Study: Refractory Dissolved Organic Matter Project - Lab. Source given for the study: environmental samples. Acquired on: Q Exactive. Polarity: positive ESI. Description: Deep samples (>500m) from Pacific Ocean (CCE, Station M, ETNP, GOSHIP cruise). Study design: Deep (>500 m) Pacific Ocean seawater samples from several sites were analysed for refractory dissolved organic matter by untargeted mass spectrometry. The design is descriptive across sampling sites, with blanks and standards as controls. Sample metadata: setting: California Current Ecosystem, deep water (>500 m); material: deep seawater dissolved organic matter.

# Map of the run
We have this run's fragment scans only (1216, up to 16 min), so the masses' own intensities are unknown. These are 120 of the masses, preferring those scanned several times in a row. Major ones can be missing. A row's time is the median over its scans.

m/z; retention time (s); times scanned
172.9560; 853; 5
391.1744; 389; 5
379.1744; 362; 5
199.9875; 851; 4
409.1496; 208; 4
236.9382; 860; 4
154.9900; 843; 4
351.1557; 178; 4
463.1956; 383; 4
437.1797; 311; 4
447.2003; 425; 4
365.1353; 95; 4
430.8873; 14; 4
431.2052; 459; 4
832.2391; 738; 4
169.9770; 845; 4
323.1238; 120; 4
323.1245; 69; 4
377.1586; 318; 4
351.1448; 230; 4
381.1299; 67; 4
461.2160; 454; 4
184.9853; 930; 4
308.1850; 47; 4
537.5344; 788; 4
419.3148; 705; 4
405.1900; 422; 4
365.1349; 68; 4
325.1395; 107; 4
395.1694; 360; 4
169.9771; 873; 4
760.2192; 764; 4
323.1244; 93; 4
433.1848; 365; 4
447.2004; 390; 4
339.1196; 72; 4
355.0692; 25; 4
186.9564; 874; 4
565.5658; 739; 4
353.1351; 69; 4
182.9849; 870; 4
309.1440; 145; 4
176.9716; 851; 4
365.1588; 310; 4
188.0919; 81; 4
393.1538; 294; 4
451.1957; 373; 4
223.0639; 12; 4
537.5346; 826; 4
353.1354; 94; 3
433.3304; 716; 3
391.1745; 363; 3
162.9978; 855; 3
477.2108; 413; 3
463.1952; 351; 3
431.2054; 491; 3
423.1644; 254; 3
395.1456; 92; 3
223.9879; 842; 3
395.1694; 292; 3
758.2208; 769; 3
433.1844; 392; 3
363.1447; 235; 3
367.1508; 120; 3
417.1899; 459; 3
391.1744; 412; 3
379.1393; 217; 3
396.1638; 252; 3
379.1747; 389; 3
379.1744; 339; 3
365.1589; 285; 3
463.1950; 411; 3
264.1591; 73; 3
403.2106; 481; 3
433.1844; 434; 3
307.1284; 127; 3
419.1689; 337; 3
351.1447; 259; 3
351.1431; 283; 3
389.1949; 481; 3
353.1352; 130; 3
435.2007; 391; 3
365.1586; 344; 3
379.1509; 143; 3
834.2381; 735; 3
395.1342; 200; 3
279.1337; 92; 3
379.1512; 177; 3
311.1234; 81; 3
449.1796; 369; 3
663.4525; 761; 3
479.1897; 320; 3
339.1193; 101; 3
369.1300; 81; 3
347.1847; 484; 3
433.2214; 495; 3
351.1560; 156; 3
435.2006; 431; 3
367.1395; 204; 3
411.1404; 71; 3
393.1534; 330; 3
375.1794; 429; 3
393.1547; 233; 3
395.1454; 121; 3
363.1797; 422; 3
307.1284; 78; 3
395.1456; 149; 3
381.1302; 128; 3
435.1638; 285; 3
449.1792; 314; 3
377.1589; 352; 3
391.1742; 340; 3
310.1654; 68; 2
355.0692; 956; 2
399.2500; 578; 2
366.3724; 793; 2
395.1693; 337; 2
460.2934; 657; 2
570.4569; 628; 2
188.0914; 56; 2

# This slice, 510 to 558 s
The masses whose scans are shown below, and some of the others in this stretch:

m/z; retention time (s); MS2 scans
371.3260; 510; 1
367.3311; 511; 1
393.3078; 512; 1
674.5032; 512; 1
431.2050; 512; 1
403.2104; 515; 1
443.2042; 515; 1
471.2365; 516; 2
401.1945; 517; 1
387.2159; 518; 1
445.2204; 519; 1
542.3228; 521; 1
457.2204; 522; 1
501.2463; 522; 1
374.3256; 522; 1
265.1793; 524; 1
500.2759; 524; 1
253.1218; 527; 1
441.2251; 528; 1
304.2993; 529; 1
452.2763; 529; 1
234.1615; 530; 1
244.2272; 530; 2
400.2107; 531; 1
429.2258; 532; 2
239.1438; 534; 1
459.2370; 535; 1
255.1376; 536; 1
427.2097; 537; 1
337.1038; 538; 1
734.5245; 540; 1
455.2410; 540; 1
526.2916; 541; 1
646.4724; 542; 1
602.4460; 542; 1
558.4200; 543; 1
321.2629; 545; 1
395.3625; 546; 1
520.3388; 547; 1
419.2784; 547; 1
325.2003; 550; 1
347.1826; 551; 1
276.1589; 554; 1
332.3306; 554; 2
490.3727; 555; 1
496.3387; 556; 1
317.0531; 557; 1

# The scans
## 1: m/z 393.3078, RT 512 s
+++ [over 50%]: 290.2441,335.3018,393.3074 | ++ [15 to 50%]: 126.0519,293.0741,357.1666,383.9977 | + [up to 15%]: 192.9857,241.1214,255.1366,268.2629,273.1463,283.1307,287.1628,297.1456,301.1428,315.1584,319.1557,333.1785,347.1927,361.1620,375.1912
[M+Na]+ of C21H42N2O3; a weak lead is Myristamidopropyl betaine, CCCCCCCCCCCCCC(=O)NCCC[N+](C)(C)CC(=O)[O-] or something close to it. Class: Carboxylic acids and derivatives. This scan alone may not settle the call.
Peaks: 126.0519 C4H9NNaO2+; 268.2629 C17H34NO+ (loss of C4H8NNaO2); 290.2441 C17H33NNaO+ (loss of C4H9NO2); 335.3018 C19H40N2NaO+ (loss of C2H2O2); 393.3074 C21H42N2NaO3+ (precursor)

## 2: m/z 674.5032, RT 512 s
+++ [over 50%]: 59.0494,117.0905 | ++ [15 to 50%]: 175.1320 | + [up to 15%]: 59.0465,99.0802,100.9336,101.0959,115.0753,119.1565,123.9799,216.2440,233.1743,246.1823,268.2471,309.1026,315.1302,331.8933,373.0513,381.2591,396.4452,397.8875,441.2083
Likely PPG (11), CC(O)COC(C)COC(C)COC(C)COC(C)COC(C)COC(C)COC(C)COC(C)COC(C)COC(C)CO (C33H68O12, [M+NH4]+). Class: Organooxygen compounds.
Possible structures for C33H68O12 [M+NH4]+ (probability): PPG (11), CC(O)COC(C)COC(C)COC(C)COC(C)COC(C)COC(C)COC(C)COC(C)COC(C)COC(C)CO (0.86); none of these (0.14)
Peaks: 59.0494 C3H7O+; 99.0802 C6H11O+; 101.0959 C6H13O+; 115.0753 C6H11O2+; 117.0905 C6H13O2+; 175.1320 C9H19O3+; 233.1743 C12H25O4+

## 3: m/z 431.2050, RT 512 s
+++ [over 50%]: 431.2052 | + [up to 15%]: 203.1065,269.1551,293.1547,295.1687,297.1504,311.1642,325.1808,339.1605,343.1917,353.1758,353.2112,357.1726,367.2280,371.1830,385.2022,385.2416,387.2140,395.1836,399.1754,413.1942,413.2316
Best ion formula, uncertain: C24H31O7+.

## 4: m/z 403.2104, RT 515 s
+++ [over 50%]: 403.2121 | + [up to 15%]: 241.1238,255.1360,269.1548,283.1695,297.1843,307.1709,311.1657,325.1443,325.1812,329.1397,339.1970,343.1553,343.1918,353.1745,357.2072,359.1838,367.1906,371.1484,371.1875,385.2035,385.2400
Ion formula C23H31O6+; adduct and structure open. This scan alone may not settle the call.

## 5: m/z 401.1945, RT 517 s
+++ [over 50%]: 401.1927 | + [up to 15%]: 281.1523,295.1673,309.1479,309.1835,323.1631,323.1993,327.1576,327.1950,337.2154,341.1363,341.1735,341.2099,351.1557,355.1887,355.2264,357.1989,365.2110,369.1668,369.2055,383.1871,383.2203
Best ion formula, uncertain: C23H29O6+. Possibly formed in the source.
Peaks: 281.1523 C19H21O2+ (loss of C4H8O4); 295.1673 C20H23O2+ (loss of C3H6O4); 309.1479 C20H21O3+ (loss of C3H8O3); 309.1835 C21H25O2+ (loss of C2H4O4); 323.1631 C21H23O3+ (loss of C2H6O3); 323.1993 C22H27O2+ (loss of CH2O4); 327.1576 C20H23O4+ (loss of C3H6O2); 327.1950 C21H27O3+ (loss of C2H2O3); 341.1363 C20H21O5+ (loss of C3H8O); 341.1735 C21H25O4+ (loss of C2H4O2); 355.1887 C22H27O4+ (loss of CH2O2); 401.1927 C23H29O6+ (precursor)

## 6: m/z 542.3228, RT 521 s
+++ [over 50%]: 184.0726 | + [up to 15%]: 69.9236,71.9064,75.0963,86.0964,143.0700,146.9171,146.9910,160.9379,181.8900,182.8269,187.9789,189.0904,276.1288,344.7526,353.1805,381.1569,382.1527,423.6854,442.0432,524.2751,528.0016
Ion C28H49NO7P+, likely [M+H]+ of C28H48NO7P; structure open. Class: Glycerophospholipids.
Peaks: 184.0726 C5H15NO4P+

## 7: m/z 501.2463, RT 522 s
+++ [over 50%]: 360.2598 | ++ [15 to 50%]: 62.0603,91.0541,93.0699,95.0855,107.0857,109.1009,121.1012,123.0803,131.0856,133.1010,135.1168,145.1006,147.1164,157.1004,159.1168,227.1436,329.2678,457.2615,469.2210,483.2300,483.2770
Best ion formula, uncertain: C28H37O8+. This scan alone may not settle the call.
Peaks: 91.0541 C7H7+; 93.0699 C7H9+; 95.0855 C7H11+; 107.0857 C8H11+; 109.1009 C8H13+; 121.1012 C9H13+; 123.0803 C8H11O+; 131.0856 C10H11+; 133.1010 C10H13+; 135.1168 C10H15+; 145.1006 C11H13+; 147.1164 C11H15+; 157.1004 C12H13+; 159.1168 C12H15+; 469.2210 C27H33O7+ (loss of CH4O)

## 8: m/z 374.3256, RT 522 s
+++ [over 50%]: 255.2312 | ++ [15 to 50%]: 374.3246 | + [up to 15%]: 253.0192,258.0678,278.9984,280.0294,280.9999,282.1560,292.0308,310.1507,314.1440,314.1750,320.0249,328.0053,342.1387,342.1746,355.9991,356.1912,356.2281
Ion formula C21H44NO4+; adduct and structure open. This scan alone may not settle the call.
Peaks: 255.2312 C16H31O2+ (loss of C5H13NO2); 374.3246 C21H44NO4+ (precursor)

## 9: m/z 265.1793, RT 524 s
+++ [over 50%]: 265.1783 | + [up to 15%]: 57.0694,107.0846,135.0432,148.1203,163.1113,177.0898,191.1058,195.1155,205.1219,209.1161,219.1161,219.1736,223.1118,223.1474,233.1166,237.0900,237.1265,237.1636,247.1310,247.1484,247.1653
Ion C16H25O3+, likely [M+H]+ of C16H24O3; structure open. This scan alone may not settle the call.
Peaks: 57.0694 C4H9+; 107.0846 C8H11+ (loss of C8H14O3); 135.0432 C8H7O2+ (loss of C8H18O); 163.1113 C11H15O+ (loss of C5H10O2); 177.0898 C11H13O2+ (loss of C5H12O); 191.1058 C12H15O2+ (loss of C4H10O); 195.1155 C15H15+; 205.1219 C13H17O2+ (loss of C3H8O); 209.1161 C12H17O3+ (loss of C4H8); 219.1736 C15H23O+ (loss of CH2O2); 265.1783 C16H25O3+ (precursor)

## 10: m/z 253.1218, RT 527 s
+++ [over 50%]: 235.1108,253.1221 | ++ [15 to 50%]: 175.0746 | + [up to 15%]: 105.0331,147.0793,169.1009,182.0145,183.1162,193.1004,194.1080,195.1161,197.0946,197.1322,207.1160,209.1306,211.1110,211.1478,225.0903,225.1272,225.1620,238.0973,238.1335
Best ion formula, uncertain: C17H17O2+.
Peaks: 175.0746 C11H11O2+ (loss of C6H6); 211.1110 C15H15O+ (loss of C2H2O); 225.1272 C16H17O+ (loss of CO); 235.1108 C17H15O+ (loss of H2O); 253.1221 C17H17O2+ (precursor)

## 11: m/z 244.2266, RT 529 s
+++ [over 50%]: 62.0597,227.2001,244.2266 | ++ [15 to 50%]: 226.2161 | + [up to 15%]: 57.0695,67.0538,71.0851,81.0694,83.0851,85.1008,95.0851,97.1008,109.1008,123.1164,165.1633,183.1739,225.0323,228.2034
N-lauroylethanolamine, C14H29NO2, [M+H]+, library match (level 2). SMILES CCCCCCCCCCCC(=O)NCCO Branching and double-bond position are not determined by this spectrum. Class: Organonitrogen compounds.
Peaks: 57.0695 C4H9+ (loss of C10H21NO2); 62.0597 C2H8NO+ (loss of C12H22O); 67.0538 C5H7+; 71.0851 C5H11+ (loss of C9H19NO2); 81.0694 C6H9+; 83.0851 C6H11+ (loss of C8H19NO2); 85.1008 C6H13+ (loss of C8H17NO2); 95.0851 C7H11+; 97.1008 C7H13+ (loss of C7H17NO2); 109.1008 C8H13+; 123.1164 C9H15+; 183.1739 C12H23O+ (loss of C2H7NO); 226.2161 C14H28NO+ (loss of H2O); 227.2001 C14H27O2+ (loss of NH3); 244.2266 C14H30NO2+ (precursor)

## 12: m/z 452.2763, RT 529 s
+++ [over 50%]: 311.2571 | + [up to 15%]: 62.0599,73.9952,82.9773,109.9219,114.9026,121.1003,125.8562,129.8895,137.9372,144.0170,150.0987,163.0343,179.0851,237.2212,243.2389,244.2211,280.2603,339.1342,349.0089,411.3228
LPE 16:1, C21H42NO7P, [M+H]+; lysophosphatidylethanolamine by its class-specific fragments.
Peaks: 62.0599 C2H8NO+; 121.1003 C9H13+; 237.2212 C16H29O+; 311.2571 C19H35O3+ (loss of C2H8NO4P)

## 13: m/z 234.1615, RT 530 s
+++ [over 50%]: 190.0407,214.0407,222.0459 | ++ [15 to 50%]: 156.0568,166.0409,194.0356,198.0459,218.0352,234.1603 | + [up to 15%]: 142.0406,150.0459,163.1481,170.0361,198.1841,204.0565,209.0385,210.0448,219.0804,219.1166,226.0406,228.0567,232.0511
Best ion formula, uncertain: C12H25ClNO+. This scan alone may not settle the call.

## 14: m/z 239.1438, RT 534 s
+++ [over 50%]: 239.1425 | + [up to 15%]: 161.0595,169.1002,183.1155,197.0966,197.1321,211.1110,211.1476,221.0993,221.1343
Best ion formula, uncertain: C17H19O+.
Peaks: 169.1002 C13H13+ (loss of C4H6O); 183.1155 C14H15+ (loss of C3H4O); 197.1321 C15H17+ (loss of C2H2O); 211.1110 C15H15O+ (loss of C2H4); 211.1476 C16H19+ (loss of CO); 239.1425 C17H19O+ (precursor)

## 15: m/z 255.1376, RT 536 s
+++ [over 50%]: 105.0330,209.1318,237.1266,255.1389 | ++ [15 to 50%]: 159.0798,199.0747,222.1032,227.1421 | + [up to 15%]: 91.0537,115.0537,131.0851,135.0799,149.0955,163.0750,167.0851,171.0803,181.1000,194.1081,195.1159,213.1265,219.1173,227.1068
Ion formula C17H19O2+; adduct and structure open. This scan alone may not settle the call.
Peaks: 91.0537 C7H7+ (loss of C10H12O2); 105.0330 C7H5O+ (loss of C10H14O); 115.0537 C9H7+ (loss of C8H12O2); 131.0851 C10H11+ (loss of C7H8O2); 135.0799 C9H11O+ (loss of C8H8O); 149.0955 C10H13O+ (loss of C7H6O); 159.0798 C11H11O+ (loss of C6H8O); 163.0750 C10H11O2+ (loss of C7H8); 167.0851 C13H11+ (loss of C4H8O2); 171.0803 C12H11O+ (loss of C5H8O); 181.1000 C14H13+ (loss of C3H6O2); 194.1081 C15H14+•; 195.1159 C15H15+ (loss of C2H4O2); 199.0747 C13H11O2+ (loss of C4H8); 209.1318 C16H17+ (loss of CH2O2); 213.1265 C15H17O+ (loss of C2H2O); 222.1032 C16H14O+•; 227.1421 C16H19O+ (loss of CO); 237.1266 C17H17O+ (loss of H2O); 255.1389 C17H19O2+ (precursor)

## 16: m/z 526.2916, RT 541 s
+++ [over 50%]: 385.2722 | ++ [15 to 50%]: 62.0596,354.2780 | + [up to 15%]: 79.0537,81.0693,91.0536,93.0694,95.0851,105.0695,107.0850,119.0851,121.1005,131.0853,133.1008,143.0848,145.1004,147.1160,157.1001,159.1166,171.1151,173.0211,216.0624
lysophosphatidylethanolamine; LPE 22:6; C27H44NO7P; [M+H]+.
Peaks: 62.0596 C2H8NO+; 79.0537 C6H7+; 81.0693 C6H9+; 91.0536 C7H7+; 93.0694 C7H9+; 95.0851 C7H11+; 105.0695 C8H9+; 107.0850 C8H11+; 119.0851 C9H11+; 121.1005 C9H13+; 131.0853 C10H11+; 133.1008 C10H13+; 143.0848 C11H11+; 145.1004 C11H13+; 147.1160 C11H15+; 157.1001 C12H13+; 159.1166 C12H15+; 171.1151 C13H15+; 173.0211 C3H10O6P+; 216.0624 C5H15NO6P+; 354.2780 C24H36NO+ (loss of C3H9O6P); 385.2722 C25H37O3+ (loss of C2H8NO4P)

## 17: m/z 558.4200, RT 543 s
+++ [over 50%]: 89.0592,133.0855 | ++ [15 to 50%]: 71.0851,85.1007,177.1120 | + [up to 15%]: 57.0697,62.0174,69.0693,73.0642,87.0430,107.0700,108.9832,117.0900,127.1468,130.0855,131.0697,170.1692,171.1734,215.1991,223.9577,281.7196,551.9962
Tentatively CCCCCCCCCOCCOCCOCCOCCOCCOCCOCCOCCOCCO (C27H56O10, [M+NH4]+). Class: Organooxygen compounds.
Possible structures for C27H56O10 [M+NH4]+ (probability): CCCCCCCCCOCCOCCOCCOCCOCCOCCOCCOCCOCCO (0.54); none of these (0.46)
Peaks: 57.0697 C4H9+; 71.0851 C5H11+; 73.0642 C4H9O+; 85.1007 C6H13+; 89.0592 C4H9O2+; 107.0700 C4H11O3+; 117.0900 C6H13O2+; 127.1468 C9H19+; 133.0855 C6H13O3+; 177.1120 C8H17O4+; 215.1991 C13H27O2+

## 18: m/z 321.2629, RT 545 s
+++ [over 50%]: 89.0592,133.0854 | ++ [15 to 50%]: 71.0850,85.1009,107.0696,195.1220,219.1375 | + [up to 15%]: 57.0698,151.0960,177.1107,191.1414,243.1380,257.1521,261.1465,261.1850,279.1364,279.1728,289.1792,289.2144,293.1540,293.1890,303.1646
Ion C17H37O5+, likely [M+H]+ of C17H36O5; structure open. Class: Organooxygen compounds.
Possible structures for C17H36O5 [M+H]+ (probability): 2-[2-[2-(2-nonoxyethoxy)ethoxy]ethoxy]ethanol, CCCCCCCCCOCCOCCOCCOCCO (0.36); none of these (0.64)
Peaks: 57.0698 C4H9+; 71.0850 C5H11+; 85.1009 C6H13+; 107.0696 C4H11O3+; 151.0960 C6H15O4+ (loss of C11H22O); 195.1220 C8H19O5+ (loss of C9H18)

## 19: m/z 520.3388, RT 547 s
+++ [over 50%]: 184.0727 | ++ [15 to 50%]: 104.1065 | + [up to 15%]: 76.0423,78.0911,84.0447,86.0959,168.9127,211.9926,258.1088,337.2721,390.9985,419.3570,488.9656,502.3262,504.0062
Lipid: LPC 18:2 (C26H50NO7P, [M+H]+).
Peaks: 86.0959 C5H12N+; 104.1065 C5H14NO+; 184.0727 C5H15NO4P+; 502.3262 C26H49NO6P+ (loss of H2O)

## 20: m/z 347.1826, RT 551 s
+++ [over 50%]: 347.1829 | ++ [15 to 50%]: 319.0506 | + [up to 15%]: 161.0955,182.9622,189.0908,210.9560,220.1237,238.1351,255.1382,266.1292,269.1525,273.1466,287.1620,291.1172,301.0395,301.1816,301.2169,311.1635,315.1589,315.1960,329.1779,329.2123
Best ion formula, uncertain: C18H28NaO5+. This scan alone may not settle the call.

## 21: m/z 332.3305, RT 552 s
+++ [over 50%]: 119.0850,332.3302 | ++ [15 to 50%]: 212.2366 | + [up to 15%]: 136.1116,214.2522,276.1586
Ion formula C23H42N+; adduct and structure open. Class: Benzene and substituted derivatives.
Peaks: 119.0850 C9H11+; 212.2366 C14H30N+ (loss of C9H12); 214.2522 C14H32N+ (loss of C9H10); 332.3302 C23H42N+ (precursor)

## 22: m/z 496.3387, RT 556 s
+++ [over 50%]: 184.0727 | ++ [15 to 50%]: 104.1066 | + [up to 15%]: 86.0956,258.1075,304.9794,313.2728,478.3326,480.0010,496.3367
Lipid: LPC 16:0 (C24H50NO7P, [M+H]+).
Peaks: 104.1066 C5H14NO+; 184.0727 C5H15NO4P+; 496.3367 C24H51NO7P+ (precursor)

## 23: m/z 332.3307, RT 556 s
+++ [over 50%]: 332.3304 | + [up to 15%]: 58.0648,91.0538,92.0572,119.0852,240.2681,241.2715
Ion formula C23H42N+; adduct and structure open. Class: Benzene and substituted derivatives.
Peaks: 58.0648 C3H8N+; 91.0538 C7H7+; 119.0852 C9H11+; 240.2681 C16H34N+ (loss of C7H8); 332.3304 C23H42N+ (precursor)

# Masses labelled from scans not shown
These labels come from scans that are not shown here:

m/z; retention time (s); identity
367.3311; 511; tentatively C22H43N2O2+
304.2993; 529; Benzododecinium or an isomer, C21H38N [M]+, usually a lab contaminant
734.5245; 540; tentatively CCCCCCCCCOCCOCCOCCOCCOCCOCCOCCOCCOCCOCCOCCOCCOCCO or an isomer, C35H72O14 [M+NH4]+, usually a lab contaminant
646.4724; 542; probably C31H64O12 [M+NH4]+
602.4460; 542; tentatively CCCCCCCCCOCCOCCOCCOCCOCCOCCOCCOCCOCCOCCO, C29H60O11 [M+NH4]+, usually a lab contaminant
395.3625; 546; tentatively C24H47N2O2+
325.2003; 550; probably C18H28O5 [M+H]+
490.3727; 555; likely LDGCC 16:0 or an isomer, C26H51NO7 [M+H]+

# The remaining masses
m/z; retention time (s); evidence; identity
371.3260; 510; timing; probably [M+H]+ of the molecule that gives 393.3078 (tentatively Myristamidopropyl betaine or an isomer), usually a lab contaminant
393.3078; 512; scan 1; tentatively Myristamidopropyl betaine or an isomer, C21H42N2O3 [M+Na]+, usually a lab contaminant
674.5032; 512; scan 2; likely PPG (11), C33H68O12 [M+NH4]+, usually a lab contaminant
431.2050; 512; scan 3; tentatively C24H31O7+
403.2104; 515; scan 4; probably C23H31O6+
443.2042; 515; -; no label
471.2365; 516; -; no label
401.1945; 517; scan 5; tentatively C23H29O6+
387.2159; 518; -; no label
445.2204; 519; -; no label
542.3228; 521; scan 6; probably C28H48NO7P [M+H]+
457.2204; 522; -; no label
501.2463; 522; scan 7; tentatively C28H37O8+
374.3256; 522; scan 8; probably C21H44NO4+
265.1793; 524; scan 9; probably C16H24O3 [M+H]+
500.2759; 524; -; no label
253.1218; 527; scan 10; tentatively C17H17O2+
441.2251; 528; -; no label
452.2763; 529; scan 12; LPE 16:1, C21H42NO7P [M+H]+
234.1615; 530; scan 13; tentatively C12H25ClNO+
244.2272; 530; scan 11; putatively N-lauroylethanolamine or an isomer, C14H29NO2 [M+H]+
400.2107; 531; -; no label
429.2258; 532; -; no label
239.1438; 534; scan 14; tentatively C17H19O+
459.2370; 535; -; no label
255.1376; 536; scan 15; probably C17H19O2+
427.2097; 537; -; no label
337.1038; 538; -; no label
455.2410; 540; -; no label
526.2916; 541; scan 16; LPE 22:6, C27H44NO7P [M+H]+
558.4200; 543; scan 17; tentatively CCCCCCCCCOCCOCCOCCOCCOCCOCCOCCOCCOCCO, C27H56O10 [M+NH4]+, usually a lab contaminant
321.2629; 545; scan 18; probably C17H36O5 [M+H]+
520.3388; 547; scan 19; LPC 18:2, C26H50NO7P [M+H]+
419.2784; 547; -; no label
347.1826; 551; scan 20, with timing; probably [M+Na]+ of the molecule that gives 325.2003 (C18H28O5)
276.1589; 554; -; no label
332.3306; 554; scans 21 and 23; C23H42N+
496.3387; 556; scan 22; LPC 16:0, C24H50NO7P [M+H]+
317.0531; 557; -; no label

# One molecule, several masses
- At 512 s, 2 masses probably come from one molecule, tentatively Myristamidopropyl betaine or an isomer (C21H42N2O3), usually a lab contaminant: 393.3078 [M+Na]+ and 371.3260 [M+H]+.
- At 550 s, 2 masses probably come from one molecule, C18H28O5: 325.2003 [M+H]+ and 347.1826 [M+Na]+.